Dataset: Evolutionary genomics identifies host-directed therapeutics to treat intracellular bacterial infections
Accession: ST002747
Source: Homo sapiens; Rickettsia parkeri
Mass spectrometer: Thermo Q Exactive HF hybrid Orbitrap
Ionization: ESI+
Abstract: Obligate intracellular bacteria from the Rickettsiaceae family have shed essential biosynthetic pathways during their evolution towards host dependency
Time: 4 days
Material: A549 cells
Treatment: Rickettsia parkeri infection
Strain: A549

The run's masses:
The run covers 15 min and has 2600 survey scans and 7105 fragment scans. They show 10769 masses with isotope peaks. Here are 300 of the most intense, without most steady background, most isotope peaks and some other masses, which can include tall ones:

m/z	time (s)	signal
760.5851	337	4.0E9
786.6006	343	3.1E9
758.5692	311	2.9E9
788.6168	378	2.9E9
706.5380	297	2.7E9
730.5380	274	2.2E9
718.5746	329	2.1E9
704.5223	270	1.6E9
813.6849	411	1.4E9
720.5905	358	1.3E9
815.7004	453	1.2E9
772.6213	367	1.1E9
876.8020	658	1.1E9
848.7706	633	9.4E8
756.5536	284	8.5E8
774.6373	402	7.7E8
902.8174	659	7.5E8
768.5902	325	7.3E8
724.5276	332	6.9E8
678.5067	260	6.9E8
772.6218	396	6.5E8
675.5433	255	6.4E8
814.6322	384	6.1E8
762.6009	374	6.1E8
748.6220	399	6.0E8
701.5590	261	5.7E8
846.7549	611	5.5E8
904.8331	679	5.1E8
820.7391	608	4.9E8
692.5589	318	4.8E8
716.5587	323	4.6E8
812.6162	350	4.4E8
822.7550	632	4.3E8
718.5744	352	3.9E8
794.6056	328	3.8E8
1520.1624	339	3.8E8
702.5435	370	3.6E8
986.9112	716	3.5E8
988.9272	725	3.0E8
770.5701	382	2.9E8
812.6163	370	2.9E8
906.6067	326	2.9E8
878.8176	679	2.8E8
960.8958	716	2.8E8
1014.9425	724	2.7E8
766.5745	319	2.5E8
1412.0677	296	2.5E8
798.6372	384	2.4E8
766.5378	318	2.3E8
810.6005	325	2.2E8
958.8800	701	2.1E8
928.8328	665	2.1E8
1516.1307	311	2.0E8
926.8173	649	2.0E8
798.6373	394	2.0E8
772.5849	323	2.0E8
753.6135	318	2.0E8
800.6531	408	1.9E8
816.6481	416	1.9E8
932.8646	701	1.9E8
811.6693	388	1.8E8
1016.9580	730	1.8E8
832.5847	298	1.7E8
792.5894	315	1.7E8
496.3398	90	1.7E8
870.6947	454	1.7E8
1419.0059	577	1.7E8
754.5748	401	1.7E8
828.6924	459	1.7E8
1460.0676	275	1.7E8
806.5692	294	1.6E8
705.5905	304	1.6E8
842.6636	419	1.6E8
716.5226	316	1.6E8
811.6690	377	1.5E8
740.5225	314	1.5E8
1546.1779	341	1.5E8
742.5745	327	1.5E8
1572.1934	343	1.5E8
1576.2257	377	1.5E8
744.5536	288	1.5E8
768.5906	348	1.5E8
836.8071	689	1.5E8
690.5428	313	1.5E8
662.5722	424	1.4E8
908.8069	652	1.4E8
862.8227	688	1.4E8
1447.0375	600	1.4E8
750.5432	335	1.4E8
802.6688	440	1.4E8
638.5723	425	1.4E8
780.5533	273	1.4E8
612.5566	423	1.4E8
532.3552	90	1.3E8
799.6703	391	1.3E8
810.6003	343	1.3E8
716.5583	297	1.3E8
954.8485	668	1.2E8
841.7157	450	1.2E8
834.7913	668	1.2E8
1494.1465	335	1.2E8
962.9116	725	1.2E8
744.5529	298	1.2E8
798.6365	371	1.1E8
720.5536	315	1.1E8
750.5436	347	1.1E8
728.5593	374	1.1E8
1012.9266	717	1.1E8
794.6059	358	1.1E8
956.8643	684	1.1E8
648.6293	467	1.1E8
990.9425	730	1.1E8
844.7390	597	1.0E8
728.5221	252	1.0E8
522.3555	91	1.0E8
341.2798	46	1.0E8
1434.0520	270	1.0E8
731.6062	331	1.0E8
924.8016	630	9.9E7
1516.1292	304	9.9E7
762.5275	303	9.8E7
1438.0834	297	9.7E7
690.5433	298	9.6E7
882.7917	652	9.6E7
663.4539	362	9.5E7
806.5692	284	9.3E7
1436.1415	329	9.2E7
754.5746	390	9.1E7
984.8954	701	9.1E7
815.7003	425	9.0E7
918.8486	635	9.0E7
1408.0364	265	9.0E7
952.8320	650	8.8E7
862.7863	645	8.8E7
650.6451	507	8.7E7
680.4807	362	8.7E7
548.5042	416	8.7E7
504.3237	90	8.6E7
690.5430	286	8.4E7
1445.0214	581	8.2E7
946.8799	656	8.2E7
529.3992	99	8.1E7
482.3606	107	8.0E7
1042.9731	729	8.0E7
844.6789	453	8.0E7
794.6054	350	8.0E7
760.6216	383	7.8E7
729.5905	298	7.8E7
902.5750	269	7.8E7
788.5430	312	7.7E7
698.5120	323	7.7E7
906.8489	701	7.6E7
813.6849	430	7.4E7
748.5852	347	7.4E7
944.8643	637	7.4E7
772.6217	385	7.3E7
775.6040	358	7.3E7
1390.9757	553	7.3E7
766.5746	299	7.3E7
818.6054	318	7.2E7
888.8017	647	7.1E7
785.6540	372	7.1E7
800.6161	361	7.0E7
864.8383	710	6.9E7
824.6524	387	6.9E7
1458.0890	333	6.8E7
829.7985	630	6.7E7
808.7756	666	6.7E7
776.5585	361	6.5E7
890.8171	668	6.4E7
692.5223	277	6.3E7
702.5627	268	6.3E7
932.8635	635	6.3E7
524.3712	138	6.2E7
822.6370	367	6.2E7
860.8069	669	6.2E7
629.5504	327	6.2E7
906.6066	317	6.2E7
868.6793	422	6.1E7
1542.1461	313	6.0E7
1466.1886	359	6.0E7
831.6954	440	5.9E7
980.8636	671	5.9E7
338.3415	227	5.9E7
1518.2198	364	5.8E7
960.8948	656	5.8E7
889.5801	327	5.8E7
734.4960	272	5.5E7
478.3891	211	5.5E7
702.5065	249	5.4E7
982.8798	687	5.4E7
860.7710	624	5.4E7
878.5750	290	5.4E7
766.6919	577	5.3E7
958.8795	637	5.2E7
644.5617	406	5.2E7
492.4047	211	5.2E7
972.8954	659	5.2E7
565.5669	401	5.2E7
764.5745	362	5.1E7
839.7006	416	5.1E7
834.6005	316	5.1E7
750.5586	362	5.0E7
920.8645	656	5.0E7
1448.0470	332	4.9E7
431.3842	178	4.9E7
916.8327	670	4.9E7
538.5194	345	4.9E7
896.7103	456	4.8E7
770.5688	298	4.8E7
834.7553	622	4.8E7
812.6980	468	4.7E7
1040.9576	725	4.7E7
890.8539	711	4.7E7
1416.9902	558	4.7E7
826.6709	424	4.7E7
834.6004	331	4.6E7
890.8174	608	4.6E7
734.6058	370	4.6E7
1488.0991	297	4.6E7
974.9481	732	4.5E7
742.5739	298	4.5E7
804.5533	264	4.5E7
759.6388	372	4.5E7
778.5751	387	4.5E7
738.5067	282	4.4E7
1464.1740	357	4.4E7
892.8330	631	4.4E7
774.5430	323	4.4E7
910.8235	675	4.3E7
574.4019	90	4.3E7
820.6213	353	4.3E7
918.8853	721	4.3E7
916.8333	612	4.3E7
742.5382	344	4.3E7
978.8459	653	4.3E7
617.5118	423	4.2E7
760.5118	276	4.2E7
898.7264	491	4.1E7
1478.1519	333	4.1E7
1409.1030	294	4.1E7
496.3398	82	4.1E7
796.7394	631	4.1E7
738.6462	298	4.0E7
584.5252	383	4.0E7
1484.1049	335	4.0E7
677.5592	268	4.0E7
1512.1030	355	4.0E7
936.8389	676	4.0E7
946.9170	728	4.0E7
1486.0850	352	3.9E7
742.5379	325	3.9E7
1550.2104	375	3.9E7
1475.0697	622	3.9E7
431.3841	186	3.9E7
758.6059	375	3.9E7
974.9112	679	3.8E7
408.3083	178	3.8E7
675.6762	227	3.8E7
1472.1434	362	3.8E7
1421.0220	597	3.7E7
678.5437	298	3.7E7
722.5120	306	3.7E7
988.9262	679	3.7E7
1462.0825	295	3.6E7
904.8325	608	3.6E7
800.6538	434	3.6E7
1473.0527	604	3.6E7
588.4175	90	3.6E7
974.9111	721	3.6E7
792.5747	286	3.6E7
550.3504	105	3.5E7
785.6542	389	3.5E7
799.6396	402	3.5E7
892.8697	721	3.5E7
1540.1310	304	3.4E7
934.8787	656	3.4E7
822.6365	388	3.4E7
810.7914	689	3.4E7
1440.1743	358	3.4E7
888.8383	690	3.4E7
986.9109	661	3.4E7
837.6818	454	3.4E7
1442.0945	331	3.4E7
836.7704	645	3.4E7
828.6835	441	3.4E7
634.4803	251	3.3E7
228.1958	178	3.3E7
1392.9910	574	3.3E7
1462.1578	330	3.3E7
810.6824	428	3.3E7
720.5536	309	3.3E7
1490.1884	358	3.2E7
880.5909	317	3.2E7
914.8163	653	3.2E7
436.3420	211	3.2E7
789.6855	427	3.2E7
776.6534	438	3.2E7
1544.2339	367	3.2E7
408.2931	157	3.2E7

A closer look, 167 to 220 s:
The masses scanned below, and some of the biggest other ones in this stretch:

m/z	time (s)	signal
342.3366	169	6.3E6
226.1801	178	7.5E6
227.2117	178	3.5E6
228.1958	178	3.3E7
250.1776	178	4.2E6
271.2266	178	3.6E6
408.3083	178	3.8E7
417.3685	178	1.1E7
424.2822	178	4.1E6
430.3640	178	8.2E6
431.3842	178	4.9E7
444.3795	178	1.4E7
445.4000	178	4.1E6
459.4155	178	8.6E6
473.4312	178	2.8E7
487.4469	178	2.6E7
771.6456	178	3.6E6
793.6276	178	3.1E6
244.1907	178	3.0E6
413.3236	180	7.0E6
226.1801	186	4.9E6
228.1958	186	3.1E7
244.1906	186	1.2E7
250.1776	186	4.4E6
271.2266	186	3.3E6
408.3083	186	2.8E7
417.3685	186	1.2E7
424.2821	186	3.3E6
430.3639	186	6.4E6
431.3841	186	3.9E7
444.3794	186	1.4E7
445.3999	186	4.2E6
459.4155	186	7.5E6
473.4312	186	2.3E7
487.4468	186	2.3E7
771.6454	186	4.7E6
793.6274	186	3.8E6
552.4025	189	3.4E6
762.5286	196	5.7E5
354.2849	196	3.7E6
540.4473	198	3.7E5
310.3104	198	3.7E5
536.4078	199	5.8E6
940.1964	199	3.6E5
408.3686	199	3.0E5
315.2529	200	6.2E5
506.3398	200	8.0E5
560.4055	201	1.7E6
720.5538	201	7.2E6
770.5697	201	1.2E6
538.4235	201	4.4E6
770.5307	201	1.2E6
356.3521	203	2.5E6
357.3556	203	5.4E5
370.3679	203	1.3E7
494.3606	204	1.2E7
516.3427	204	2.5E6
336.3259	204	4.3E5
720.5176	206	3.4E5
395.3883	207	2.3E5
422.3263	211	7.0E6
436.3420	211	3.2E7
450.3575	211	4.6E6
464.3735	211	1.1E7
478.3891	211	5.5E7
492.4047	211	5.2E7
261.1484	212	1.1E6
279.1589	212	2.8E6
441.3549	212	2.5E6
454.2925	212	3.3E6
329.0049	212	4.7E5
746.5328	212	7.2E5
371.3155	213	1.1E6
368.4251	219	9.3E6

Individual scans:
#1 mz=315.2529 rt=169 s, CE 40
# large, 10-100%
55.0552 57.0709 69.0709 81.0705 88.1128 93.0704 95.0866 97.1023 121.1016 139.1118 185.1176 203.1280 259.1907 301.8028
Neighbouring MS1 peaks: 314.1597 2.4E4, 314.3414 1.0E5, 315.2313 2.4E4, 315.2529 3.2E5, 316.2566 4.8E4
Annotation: Tentatively Dibutyl sebacate, CCCCOC(=O)CCCCCCCCC(=O)OCCCC (C18H34O4, [M+H]+). Estimated probability 0.69. Class: Fatty Acyls.
Chance of each structure for C18H34O4 [M+H]+:
- Dibutyl sebacate, CCCCOC(=O)CCCCCCCCC(=O)OCCCC, p=0.69
- 1-O-butyl 10-O-(2-methylpropyl) decanedioate, CCCCOC(=O)CCCCCCCCC(=O)OCC(C)C, p=0.04
- other, p=0.27
Assigned peaks:
- 55.0552: C4H7+
- 57.0709: C4H9+
- 69.0709: C5H9+
- 81.0705: C6H9+
- 93.0704: C7H9+
- 95.0866: C7H11+
- 97.1023: C7H13+
- 121.1016: C9H13+
- 139.1118: C9H15O+
- 185.1176: C10H17O3+

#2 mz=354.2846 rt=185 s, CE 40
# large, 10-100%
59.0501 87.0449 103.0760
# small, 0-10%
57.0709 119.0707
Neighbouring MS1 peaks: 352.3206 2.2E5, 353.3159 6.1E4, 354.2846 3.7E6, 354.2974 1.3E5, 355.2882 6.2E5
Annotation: Ion C17H40NO6+, likely [M+NH4]+ of C17H36O6; structure open. Estimated probability 0.95.
Chance of each structure for C17H36O6 [M+NH4]+:
- CCCCOCCOCCOCOCCOCCOCCCC, p=0.38
- other, p=0.62
Assigned peaks:
- 57.0709: C4H9+
- 59.0501: C3H7O+
- 87.0449: C4H7O2+
- 103.0760: C5H11O2+
- 119.0707: C5H11O3+

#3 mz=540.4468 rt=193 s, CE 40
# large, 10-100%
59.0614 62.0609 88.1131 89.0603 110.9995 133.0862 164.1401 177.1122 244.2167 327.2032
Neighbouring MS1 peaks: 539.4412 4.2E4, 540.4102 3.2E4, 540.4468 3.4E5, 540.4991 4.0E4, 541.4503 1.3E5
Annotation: Ion formula C28H62NO8+; adduct and structure open. Estimated probability 0.98. Class: Organooxygen compounds.
Assigned peaks:
- 327.2032: C14H31O8+

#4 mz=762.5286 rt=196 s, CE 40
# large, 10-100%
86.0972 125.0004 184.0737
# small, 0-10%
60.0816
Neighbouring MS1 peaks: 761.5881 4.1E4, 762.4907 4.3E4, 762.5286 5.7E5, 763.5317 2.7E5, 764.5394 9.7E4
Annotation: Ion C40H77NO10P+, likely [M+H]+ of C40H76NO10P; structure open. Estimated probability 0.95.
Assigned peaks:
- 60.0816: C3H10N+
- 86.0972: C5H12N+
- 125.0004: C2H6O4P+
- 184.0737: C5H15NO4P+

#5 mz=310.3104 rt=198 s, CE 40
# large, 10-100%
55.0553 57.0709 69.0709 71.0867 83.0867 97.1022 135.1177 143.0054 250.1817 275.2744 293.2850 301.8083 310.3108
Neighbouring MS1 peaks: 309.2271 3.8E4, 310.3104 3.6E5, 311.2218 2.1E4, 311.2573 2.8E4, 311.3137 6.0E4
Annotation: Ion formula C20H40NO+; adduct and structure open. Estimated probability 0.99.
Assigned peaks:
- 55.0553: C4H7+
- 57.0709: C4H9+
- 69.0709: C5H9+
- 71.0867: C5H11+
- 83.0867: C6H11+
- 97.1022: C7H13+
- 135.1177: C10H15+
- 275.2744: C20H35+
- 293.2850: C20H37O+
- 310.3108: C20H40NO+ precursor

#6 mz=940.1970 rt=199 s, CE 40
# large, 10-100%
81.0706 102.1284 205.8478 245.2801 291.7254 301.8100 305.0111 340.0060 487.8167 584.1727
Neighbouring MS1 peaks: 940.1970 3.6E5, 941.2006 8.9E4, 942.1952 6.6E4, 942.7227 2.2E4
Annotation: Fragments with one fitting formula: 102.1284 C6H16N+, 81.0706 C6H9+. No formula scored well. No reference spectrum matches.

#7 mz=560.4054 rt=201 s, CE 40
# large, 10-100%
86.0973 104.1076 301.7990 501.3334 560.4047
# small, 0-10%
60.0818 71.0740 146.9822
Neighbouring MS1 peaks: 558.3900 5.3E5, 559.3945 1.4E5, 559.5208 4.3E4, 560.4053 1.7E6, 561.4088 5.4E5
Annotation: Likely the lipid LPC O-20:0 (C28H60NO6P, [M+Na]+). Estimated probability 0.77.
Assigned peaks:
- 60.0818: C3H10N+
- 86.0973: C5H12N+
- 104.1076: C5H14NO+
- 146.9822: C2H5NaO4P+
- 501.3334: C25H51NaO6P+
- 560.4047: C28H60NNaO6P+ precursor

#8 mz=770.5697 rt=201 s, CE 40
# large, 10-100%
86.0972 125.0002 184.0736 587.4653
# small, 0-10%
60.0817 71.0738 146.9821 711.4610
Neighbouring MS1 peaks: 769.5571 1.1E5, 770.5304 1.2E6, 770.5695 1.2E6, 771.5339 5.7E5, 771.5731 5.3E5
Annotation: Ion C43H81NO8P+, likely [M+H]+ of C43H80NO8P; structure open. Estimated probability 0.95.
Assigned peaks:
- 60.0817: C3H10N+
- 86.0972: C5H12N+
- 125.0002: C2H6O4P+
- 184.0736: C5H15NO4P+

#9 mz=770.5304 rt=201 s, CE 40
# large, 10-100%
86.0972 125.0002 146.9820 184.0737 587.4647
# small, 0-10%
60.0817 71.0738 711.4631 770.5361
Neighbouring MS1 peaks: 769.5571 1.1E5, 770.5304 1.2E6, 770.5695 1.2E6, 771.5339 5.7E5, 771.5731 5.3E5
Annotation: Ion formula C40H78NNaO9P+; adduct and structure open. This ion alone may not settle the call. Estimated probability 0.94.
Assigned peaks:
- 60.0817: C3H10N+
- 86.0972: C5H12N+
- 146.9820: C2H5NaO4P+
- 711.4631: C37H69NaO9P+
- 770.5361: C40H78NNaO9P+ precursor

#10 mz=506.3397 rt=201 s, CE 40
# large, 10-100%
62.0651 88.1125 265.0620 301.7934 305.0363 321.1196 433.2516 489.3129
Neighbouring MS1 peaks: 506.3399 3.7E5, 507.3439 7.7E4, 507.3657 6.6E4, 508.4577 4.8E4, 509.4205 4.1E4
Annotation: Tentative composition C29H49NO4P+. This scan alone may not settle the call.

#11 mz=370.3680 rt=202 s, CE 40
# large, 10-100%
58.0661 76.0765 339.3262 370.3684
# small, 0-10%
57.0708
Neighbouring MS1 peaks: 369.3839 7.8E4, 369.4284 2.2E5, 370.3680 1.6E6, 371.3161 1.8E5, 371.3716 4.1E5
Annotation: Ion C23H48NO2+, likely [M+H]+ of C23H47NO2; structure open. Estimated probability 0.99. Class: Fatty Acyls.
Chance of each structure for C23H47NO2 [M+H]+:
- CCCCCCCCCCCCCCCCCCCC(=O)N(C)CCO (in silico), p=0.06
- N-(2-hydroxypropyl)icosanamide, CCCCCCCCCCCCCCCCCCCC(=O)NCC(C)O, p=0.04
- N-(2-hydroxyethyl)-N,3,7,11,15-pentamethylhexadecanamide, CC(C)CCCC(C)CCCC(C)CCCC(C)CC(=O)N(C)CCO, p=0.03
- other, p=0.87
Assigned peaks:
- 57.0708: C4H9+
- 58.0661: C3H8N+
- 76.0765: C3H10NO+
- 370.3684: C23H48NO2+ precursor

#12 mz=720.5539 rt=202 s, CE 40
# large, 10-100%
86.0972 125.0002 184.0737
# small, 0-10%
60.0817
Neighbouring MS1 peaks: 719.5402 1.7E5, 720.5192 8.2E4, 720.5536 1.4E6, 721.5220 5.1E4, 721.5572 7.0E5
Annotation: [M+H]+ of PC 31:0, C39H78NO8P (rule-based lipid annotation).
Assigned peaks:
- 60.0817: C3H10N+
- 86.0972: C5H12N+
- 125.0002: C2H6O4P+
- 184.0737: C5H15NO4P+

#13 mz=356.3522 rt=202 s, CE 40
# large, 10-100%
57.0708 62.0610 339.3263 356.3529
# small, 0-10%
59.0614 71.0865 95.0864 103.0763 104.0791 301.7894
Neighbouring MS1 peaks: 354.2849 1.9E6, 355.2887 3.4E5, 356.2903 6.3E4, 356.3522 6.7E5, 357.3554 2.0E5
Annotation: Fragments are those of a N-acylethanolamine. Mass fits NAE 20:0, C22H45NO2, as [M+H]+. Branching and the place of the chain on the backbone are not determined.
Assigned peaks:
- 57.0708: C4H9+
- 62.0610: C2H8NO+
- 71.0865: C5H11+
- 95.0864: C7H11+
- 103.0763: C5H11O2+
- 356.3529: C22H46NO2+ precursor

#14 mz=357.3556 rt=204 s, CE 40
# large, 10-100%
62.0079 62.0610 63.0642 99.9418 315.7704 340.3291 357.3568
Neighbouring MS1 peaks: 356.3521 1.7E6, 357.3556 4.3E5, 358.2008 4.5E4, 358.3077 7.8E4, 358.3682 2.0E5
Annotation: Ion formula C22H46NO2+; adduct and structure open. The selected precursor is its M+1 isotope peak.

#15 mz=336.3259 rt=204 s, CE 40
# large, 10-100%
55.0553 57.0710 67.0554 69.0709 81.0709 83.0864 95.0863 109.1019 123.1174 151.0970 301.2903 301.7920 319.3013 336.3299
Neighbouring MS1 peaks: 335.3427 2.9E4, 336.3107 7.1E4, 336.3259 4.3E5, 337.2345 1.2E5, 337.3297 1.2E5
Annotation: Ion formula C22H42NO+; adduct and structure open. Estimated probability 0.99.
Assigned peaks:
- 55.0553: C4H7+
- 57.0710: C4H9+
- 67.0554: C5H7+
- 69.0709: C5H9+
- 81.0709: C6H9+
- 83.0864: C6H11+
- 95.0863: C7H11+
- 109.1019: C8H13+
- 123.1174: C9H15+
- 301.2903: C22H37+
- 319.3013: C22H39O+
- 336.3299: C22H42NO+ precursor

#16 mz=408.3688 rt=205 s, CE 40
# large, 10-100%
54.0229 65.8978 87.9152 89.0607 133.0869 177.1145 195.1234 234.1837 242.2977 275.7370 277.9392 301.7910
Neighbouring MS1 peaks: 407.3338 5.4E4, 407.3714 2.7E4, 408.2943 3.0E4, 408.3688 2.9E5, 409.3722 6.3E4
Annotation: Tentative composition C22H50NO5+. This scan alone may not settle the call. Estimated probability 0.70.
Chance of each structure for C22H46O5 [M+NH4]+:
- 2-[2-[2-(2-tetradecoxyethoxy)ethoxy]ethoxy]ethanol, CCCCCCCCCCCCCCOCCOCCOCCOCCO, p=0.28
- other, p=0.72
Assigned peaks:
- 195.1234: C8H19O5+

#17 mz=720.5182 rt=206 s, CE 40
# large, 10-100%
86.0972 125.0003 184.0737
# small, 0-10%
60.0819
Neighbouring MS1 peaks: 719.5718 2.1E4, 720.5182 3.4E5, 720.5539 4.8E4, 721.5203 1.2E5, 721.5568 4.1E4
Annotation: Tentatively the lipid PC 30:1;O (C38H75NO9P, [M]+). Estimated probability 0.87.
Assigned peaks:
- 60.0819: C3H10N+
- 86.0972: C5H12N+
- 125.0003: C2H6O4P+
- 184.0737: C5H15NO4P+

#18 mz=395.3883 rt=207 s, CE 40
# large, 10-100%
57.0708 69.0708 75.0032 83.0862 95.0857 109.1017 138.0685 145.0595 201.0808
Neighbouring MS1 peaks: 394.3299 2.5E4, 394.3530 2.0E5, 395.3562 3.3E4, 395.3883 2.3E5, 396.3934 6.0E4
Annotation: Ion C26H51O2+, likely [M+H]+ of C26H50O2; structure open. Estimated probability 0.97. Class: Fatty Acyls.
Assigned peaks:
- 57.0708: C4H9+
- 69.0708: C5H9+
- 83.0862: C6H11+
- 95.0857: C7H11+
- 109.1017: C8H13+

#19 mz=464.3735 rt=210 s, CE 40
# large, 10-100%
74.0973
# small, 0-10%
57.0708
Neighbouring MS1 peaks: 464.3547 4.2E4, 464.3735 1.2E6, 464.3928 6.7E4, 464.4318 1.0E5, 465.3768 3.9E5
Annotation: Tentative composition C28H50NO4+. Estimated probability 0.78.
Assigned peaks:
- 57.0708: C4H9+
- 74.0973: C4H12N+

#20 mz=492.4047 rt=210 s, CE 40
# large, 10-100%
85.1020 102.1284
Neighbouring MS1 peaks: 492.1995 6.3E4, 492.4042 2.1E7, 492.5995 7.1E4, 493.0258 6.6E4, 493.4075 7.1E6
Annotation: Tentative composition C30H54NO4+. Estimated probability 0.81.
Assigned peaks:
- 85.1020: C6H13+

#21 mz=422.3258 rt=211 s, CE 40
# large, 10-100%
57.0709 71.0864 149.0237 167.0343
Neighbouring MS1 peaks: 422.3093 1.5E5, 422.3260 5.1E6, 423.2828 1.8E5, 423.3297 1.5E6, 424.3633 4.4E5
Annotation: Ion C25H44NO4+, likely [M+NH4]+ of C25H40O4; structure open. Estimated probability 0.94.
Assigned peaks:
- 57.0709: C4H9+
- 71.0864: C5H11+
- 149.0237: C8H5O3+
- 167.0343: C8H7O4+

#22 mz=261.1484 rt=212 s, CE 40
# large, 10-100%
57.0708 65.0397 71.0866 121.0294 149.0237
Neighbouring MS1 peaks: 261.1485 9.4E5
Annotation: Tentatively MEHP, CCCCC(CC)COC(=O)c1ccccc1C(=O)O (C16H22O4, [M+H-H2O]+). Estimated probability 0.65. Class: Benzene and substituted derivatives.
Chance of each structure for C16H22O4 [M+H-H2O]+:
- MEHP, CCCCC(CC)COC(=O)c1ccccc1C(=O)O, p=0.65
- Octyl hydrogen phthalate, CCCCCCCCOC(=O)c1ccccc1C(=O)O, p=0.09
- other, p=0.26
Assigned peaks:
- 57.0708: C4H9+
- 65.0397: C5H5+
- 71.0866: C5H11+
- 121.0294: C7H5O2+
- 149.0237: C8H5O3+

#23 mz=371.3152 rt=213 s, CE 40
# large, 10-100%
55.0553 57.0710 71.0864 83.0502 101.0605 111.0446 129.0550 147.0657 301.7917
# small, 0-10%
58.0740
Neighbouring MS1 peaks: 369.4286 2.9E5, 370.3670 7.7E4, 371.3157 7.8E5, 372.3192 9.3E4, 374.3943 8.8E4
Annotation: Neutral formula C22H42O4 ([M+H]+); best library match Di(2-ethylhexyl) adipate, SMILES CCCCC(CC)COC(=O)CCCCC(=O)OCC(CC)CCCC. Regioisomers cannot be ruled out by MS2.
Assigned peaks:
- 55.0553: C4H7+
- 57.0710: C4H9+
- 71.0864: C5H11+
- 83.0502: C5H7O+
- 101.0605: C5H9O2+
- 111.0446: C6H7O2+
- 129.0550: C6H9O3+
- 147.0657: C6H11O4+

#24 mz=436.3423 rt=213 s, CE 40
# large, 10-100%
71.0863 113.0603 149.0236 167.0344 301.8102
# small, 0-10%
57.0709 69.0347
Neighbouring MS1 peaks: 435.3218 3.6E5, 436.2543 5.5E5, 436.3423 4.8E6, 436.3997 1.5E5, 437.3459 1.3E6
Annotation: Ion C26H46NO4+, likely [M+NH4]+ of C26H42O4; structure open. Estimated probability 0.82.
Assigned peaks:
- 57.0709: C4H9+
- 69.0347: C4H5O+
- 71.0863: C5H11+
- 113.0603: C6H9O2+
- 149.0236: C8H5O3+
- 167.0344: C8H7O4+

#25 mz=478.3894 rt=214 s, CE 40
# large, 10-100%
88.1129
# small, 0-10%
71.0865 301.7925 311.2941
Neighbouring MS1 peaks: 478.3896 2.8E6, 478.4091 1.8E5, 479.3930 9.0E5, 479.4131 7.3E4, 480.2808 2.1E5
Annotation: Tentative composition C29H52NO4+. Estimated probability 0.78.
Assigned peaks:
- 71.0865: C5H11+
- 88.1129: C5H14N+

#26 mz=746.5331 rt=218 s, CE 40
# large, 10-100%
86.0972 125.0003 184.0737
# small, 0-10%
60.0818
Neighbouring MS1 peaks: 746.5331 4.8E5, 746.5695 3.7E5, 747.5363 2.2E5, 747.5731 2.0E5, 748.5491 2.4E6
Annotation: Lipid PC 32:2;O (C40H76NO9P, [M+H]+); chains and positions are not fixed. Estimated probability 0.97.
Assigned peaks:
- 60.0818: C3H10N+
- 86.0972: C5H12N+
- 125.0003: C2H6O4P+
- 184.0737: C5H15NO4P+

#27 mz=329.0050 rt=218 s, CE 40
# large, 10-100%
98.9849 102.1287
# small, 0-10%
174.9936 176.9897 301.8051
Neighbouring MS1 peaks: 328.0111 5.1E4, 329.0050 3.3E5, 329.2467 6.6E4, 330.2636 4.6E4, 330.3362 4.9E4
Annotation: Tentative composition C9H19Cl3O4P+. The selected precursor is its M+2 isotope peak.

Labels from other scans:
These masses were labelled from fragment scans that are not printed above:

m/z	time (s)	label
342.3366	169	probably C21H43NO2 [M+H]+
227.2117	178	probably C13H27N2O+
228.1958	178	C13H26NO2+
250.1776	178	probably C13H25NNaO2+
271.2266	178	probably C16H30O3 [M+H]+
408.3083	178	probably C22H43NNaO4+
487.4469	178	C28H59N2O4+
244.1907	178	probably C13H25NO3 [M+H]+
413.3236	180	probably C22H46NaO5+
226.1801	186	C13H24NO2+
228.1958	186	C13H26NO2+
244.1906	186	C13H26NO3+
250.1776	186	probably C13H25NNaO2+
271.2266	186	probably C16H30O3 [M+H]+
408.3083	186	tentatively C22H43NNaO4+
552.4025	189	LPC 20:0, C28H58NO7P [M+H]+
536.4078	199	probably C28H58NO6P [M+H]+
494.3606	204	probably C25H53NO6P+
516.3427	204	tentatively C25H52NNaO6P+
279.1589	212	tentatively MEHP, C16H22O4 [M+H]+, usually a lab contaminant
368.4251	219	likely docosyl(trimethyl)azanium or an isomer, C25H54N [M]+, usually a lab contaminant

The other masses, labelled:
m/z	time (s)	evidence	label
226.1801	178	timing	probably [M+H-H2O]+ of the molecule that gives 244.1907 (C13H25NO3)
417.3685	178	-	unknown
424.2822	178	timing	probably [M+K]+ of the molecule that gives 408.3083 (C22H43NO4)
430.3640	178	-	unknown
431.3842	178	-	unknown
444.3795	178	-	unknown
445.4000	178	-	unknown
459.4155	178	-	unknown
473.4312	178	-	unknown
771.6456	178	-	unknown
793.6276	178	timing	probably [2M+Na]+ of the molecule that gives 408.3083 (C22H43NO4)
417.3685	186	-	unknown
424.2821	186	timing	probably [M+K]+ of the molecule that gives 408.3083 (tentatively C22H43NO4)
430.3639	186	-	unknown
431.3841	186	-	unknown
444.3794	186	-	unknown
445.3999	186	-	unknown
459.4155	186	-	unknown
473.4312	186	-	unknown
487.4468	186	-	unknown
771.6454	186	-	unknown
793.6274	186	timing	probably [2M+Na]+ of the molecule that gives 408.3083 (tentatively C22H43NO4)
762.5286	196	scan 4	probably C40H76NO10P [M+H]+
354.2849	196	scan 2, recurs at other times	probably C17H36O6 [M+NH4]+ (perhaps background, or a peak's tail)
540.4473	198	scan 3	C28H62NO8+
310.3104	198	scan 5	C20H40NO+
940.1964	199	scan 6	unknown
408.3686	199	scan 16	tentatively C22H50NO5+
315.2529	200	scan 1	tentatively Dibutyl sebacate, C18H34O4 [M+H]+, usually a lab contaminant
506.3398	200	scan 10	tentatively C29H49NO4P+
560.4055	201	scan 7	likely LPC O-20:0, C28H60NO6P [M+Na]+
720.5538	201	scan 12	PC 31:0, C39H78NO8P [M+H]+
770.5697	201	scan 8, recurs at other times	probably C43H80NO8P [M+H]+ (perhaps background, or a peak's tail)
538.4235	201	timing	probably [M+H]+ of the molecule that gives 560.4055 (likely LPC O-20:0)
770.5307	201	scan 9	probably C40H78NNaO9P+
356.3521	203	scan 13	NAE 20:0, C22H45NO2 [M+H]+
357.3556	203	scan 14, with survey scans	probably an isotope peak of 356.3521
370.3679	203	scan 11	probably C23H47NO2 [M+H]+
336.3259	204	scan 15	C22H42NO+
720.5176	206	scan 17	tentatively PC 30:1;O, C38H75NO9P [M]+
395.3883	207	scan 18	probably C26H50O2 [M+H]+
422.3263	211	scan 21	probably C25H40O4 [M+NH4]+
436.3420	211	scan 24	probably C26H42O4 [M+NH4]+
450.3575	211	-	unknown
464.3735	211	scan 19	tentatively C28H50NO4+
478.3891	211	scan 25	tentatively C29H52NO4+
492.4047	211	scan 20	tentatively C30H54NO4+
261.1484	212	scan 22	tentatively MEHP, C16H22O4 [M+H-H2O]+, usually a lab contaminant
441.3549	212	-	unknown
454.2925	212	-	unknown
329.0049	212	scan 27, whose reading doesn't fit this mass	unknown
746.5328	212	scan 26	PC 32:2;O, C40H76NO9P [M+H]+
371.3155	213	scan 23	putatively Di(2-ethylhexyl) adipate, C22H42O4 [M+H]+, usually a lab contaminant

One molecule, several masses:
- At 178 s, 3 masses probably come from one molecule, C22H43NO4: 408.3083 [M+Na]+, 424.2822 [M+K]+ and 793.6276 [2M+Na]+.
- At 178 s, 2 masses probably come from one molecule, C13H25NO3: 244.1907 [M+H]+ and 226.1801 [M+H-H2O]+.
- At 186 s, 3 masses probably come from one molecule, C22H43NO4: 408.3083 [M+Na]+, 424.2821 [M+K]+ and 793.6274 [2M+Na]+.
- At 201 s, 2 masses probably come from one molecule, likely LPC O-20:0 (C28H60NO6P): 560.4055 [M+Na]+ and 538.4235 [M+H]+.